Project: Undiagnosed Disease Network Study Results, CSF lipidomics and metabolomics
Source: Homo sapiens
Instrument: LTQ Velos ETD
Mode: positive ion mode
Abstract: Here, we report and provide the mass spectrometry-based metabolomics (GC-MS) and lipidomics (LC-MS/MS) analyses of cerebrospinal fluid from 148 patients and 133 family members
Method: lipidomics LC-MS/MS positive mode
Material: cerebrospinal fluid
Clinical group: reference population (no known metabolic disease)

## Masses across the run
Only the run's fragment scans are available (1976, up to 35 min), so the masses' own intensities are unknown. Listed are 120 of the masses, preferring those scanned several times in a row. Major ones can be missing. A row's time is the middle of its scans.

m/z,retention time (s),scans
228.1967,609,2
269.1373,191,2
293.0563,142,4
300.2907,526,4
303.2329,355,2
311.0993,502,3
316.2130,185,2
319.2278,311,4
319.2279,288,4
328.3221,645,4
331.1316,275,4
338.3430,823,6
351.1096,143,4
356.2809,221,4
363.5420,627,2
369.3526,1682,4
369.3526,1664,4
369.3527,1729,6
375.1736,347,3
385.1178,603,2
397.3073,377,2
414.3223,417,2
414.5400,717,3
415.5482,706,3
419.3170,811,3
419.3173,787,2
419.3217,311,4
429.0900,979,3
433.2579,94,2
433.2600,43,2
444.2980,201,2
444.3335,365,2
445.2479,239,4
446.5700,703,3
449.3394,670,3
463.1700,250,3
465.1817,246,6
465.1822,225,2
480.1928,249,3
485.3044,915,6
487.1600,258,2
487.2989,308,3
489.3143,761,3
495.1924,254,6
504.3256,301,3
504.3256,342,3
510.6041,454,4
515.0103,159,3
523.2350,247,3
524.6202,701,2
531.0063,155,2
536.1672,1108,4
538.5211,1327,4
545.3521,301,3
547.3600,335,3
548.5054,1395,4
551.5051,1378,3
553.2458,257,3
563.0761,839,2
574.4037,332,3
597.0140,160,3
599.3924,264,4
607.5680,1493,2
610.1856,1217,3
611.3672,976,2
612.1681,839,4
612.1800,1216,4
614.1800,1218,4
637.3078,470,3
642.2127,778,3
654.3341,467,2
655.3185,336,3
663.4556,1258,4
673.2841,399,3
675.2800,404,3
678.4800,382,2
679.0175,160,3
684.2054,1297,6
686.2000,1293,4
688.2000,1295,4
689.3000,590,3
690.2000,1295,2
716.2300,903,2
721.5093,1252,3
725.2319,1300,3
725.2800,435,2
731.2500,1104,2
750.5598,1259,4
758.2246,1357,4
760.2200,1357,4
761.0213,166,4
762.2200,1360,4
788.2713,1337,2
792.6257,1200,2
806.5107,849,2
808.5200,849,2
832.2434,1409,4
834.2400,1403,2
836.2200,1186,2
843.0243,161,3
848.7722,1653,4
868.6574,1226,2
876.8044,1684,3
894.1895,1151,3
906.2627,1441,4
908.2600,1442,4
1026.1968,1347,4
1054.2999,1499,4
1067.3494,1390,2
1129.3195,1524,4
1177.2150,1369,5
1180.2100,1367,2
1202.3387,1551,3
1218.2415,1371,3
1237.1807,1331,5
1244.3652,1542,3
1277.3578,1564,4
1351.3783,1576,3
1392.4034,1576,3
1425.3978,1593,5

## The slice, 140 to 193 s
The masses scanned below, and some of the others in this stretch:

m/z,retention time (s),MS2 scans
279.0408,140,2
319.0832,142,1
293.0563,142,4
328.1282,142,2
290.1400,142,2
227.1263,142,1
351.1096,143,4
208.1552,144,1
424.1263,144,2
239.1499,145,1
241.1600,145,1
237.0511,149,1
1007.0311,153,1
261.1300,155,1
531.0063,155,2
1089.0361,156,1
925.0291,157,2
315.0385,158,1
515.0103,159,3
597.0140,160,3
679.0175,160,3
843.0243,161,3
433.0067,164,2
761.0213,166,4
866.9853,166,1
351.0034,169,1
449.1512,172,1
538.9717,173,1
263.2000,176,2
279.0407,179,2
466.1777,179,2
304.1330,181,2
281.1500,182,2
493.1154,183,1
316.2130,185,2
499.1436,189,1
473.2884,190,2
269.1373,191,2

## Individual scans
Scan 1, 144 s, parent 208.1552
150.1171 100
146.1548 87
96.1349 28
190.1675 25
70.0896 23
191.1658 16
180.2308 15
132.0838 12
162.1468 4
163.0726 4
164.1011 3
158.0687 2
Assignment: The ion is C9H22NO4+. This scan alone may not settle the call.

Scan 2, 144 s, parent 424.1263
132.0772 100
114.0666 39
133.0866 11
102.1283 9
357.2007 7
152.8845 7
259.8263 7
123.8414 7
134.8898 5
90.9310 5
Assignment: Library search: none. Formula candidates: C20H18N5O6+ 0.15. By mass alone: 133.0866 C6H13O3+, 114.0666 C4H8N3O+, 102.1283 C6H16N+.

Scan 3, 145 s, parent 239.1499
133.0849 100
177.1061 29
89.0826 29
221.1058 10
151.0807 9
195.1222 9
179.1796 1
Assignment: The ion is C10H23O6+. This scan alone may not settle the call.

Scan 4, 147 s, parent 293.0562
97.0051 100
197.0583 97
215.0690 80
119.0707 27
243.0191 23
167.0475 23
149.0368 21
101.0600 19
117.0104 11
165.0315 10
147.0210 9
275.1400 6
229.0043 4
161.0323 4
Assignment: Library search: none. Formula: undetermined. By mass alone: 101.0600 C5H9O2+.

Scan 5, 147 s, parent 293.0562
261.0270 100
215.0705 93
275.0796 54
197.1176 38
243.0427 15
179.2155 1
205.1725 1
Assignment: Tentative composition C7H19O8P2+. Another ion of the same compound would help confirm this. Much of the strong signal is not assigned to this ion.

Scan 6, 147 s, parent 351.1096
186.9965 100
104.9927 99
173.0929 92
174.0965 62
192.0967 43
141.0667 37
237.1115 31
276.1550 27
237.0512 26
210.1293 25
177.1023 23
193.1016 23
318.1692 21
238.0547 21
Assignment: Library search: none. Formula: undetermined.

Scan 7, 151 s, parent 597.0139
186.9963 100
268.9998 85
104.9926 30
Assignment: Reads as salt cluster ion (C14H21O14Na8+).

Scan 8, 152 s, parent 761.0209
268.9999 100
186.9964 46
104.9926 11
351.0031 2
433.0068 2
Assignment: Reads as salt cluster ion (C18H27O18Na10+).

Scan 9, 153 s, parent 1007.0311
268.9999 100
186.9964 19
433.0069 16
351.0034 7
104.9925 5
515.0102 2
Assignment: Reads as salt cluster ion (C24H36O24Na13+).

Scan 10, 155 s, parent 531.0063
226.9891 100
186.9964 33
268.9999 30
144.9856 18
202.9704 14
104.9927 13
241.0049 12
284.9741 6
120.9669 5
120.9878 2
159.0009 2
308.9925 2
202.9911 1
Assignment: Reads as inorganic or metal-containing ion. This scan alone may not settle the call.

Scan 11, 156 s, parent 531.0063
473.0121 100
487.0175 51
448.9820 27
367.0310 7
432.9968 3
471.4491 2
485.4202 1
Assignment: Reads as inorganic or metal-containing ion. This scan alone may not settle the call.

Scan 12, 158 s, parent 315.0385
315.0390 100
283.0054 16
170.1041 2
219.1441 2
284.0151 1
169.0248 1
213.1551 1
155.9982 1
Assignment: Tentative composition C7H18NaO8P2+. This scan alone may not settle the call.

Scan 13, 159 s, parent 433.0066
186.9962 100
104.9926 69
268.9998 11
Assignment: Reads as salt cluster ion (C10H15O10Na6+).

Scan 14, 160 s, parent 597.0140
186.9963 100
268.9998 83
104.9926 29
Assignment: Reads as salt cluster ion (C14H21O14Na8+).

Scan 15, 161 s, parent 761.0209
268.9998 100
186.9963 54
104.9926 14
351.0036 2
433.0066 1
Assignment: Reads as salt cluster ion (C18H27O18Na10+).

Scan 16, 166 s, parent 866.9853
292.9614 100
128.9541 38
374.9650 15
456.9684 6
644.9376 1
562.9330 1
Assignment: Reads as salt cluster ion (C16H26N2O23Na11+).

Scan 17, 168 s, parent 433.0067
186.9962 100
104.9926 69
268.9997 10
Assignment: Reads as salt cluster ion (C10H15O10Na6+).

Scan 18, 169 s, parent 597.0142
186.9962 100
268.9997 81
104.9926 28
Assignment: Reads as salt cluster ion (C14H21O14Na8+).

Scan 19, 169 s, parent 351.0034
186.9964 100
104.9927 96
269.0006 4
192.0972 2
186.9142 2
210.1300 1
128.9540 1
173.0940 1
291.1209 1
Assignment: Reads as salt cluster ion (C8H12O8Na5+).

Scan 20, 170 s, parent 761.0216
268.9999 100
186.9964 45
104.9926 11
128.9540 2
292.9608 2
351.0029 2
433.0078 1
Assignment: Reads as salt cluster ion (C18H27O18Na10+).

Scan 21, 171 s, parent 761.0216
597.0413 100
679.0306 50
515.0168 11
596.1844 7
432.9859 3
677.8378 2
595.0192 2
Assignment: Reads as salt cluster ion (C18H27O18Na10+). This scan alone may not settle the call.

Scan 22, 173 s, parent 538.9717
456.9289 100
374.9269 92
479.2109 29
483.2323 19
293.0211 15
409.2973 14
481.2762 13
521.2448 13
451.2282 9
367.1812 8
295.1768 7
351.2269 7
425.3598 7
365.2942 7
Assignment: Reads as inorganic or metal-containing ion. This scan alone may not settle the call.

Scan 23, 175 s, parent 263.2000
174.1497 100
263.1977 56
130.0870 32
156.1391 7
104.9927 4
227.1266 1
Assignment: Tentative composition C12H27N2O4+.
Peaks:
- 263.1977 C12H27N2O4+ (precursor)
- 174.1497 C9H20NO2+
- 156.1391 C9H18NO+
- 130.0870 C6H12NO2+
Candidates for C12H26N2O4 [M+H]+, with the chance of each:
- 13% 1,4,10,13-Tetraoxa-7,16-diazacyclooctadecane, C1COCCOCCNCCOCCOCCN1
- 87% other

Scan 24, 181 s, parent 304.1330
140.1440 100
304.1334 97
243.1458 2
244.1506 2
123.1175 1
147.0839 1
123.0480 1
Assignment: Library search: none. Formula candidates: C12H22N3O4S+ 0.15. By mass alone: 140.1440 C9H18N+.

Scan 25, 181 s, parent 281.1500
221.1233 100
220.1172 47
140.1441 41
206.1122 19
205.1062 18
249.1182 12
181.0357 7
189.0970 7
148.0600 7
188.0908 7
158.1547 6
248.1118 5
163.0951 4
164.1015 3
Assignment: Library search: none. Formula: undetermined. By mass alone: 140.1441 C9H18N+.

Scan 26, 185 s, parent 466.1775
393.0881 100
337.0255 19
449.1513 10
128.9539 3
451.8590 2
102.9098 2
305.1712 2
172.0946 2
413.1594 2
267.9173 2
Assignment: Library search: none. Formula candidates: C23H29N3NaO4S+ 0.09.

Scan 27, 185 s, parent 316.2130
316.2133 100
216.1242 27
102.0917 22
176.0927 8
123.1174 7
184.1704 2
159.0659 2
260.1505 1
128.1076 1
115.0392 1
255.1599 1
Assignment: [M+H]+ of C16H29NO5; best candidate, uncertain: COC(=O)CCC(=O)OCCN1C(C)(C)CC(O)CC1(C)C. Class: Fatty Acyls.
Peaks:
- 316.2133 C16H30NO5+ (precursor)
- 260.1505 C12H22NO5+
- 216.1242 C10H18NO4+
- 184.1704 C11H22NO+
- 176.0927 C7H14NO4+
- 159.0659 C7H11O4+
- 123.1174 C9H15+
- 102.0917 C5H12NO+
Candidates for C16H29NO5 [M+H]+, with the chance of each:
- 62% COC(=O)CCC(=O)OCCN1C(C)(C)CC(O)CC1(C)C
- 7% C=C(CC(=O)OC)OOCCN1C(C)(C)CC(O)CC1(C)C
- 5% COC(=O)CCC(=O)OCCN1C(C)(C)CCC(O)C1(C)C
- 26% other

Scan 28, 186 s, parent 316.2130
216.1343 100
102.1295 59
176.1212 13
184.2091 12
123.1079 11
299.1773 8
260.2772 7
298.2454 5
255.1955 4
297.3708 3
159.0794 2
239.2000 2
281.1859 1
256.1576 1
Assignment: The ion is C16H30NO5+. This scan alone may not settle the call.

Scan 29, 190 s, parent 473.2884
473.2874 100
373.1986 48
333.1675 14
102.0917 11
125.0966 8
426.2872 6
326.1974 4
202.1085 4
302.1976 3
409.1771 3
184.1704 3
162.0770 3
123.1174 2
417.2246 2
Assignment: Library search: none. Formula: undetermined. By mass alone: 125.0966 C8H13O+, 123.1174 C9H15+, 102.0917 C5H12NO+.

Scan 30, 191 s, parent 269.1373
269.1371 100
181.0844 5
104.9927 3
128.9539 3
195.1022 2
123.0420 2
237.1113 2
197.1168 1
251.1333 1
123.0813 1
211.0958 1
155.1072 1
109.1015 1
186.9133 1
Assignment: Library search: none. Formula: undetermined. Precursor loses CH4O to 237.1113. By mass alone: 155.1072 C9H15O2+, 123.0813 C8H11O+, 109.1015 C8H13+.

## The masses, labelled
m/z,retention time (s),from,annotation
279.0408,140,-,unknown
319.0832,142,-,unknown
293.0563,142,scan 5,tentatively C7H19O8P2+ (the spectrum may be mixed)
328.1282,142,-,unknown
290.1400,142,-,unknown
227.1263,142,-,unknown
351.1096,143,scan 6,unknown
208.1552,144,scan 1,probably C9H22NO4+
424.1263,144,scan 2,unknown
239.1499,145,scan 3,probably C10H23O6+
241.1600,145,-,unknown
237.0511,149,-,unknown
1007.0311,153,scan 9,probably a salt cluster ion
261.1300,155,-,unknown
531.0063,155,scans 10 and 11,probably an inorganic or metal-containing ion
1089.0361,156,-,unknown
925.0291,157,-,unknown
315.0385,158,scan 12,tentatively C7H18NaO8P2+
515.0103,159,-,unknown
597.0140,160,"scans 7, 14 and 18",probably a salt cluster ion
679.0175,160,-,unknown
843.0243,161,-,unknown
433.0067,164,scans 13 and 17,probably a salt cluster ion
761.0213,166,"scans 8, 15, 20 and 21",probably a salt cluster ion
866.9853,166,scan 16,probably a salt cluster ion
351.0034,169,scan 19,probably a salt cluster ion
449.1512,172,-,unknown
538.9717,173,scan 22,probably an inorganic or metal-containing ion
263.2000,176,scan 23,tentatively C12H27N2O4+
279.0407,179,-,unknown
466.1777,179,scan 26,unknown
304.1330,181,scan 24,unknown
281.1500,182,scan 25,unknown
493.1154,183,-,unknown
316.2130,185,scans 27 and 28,"tentatively COC(=O)CCC(=O)OCCN1C(C)(C)CC(O)CC1(C)C, C16H29NO5 [M+H]+, usually a lab contaminant"
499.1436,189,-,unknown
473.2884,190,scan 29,unknown
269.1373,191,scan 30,unknown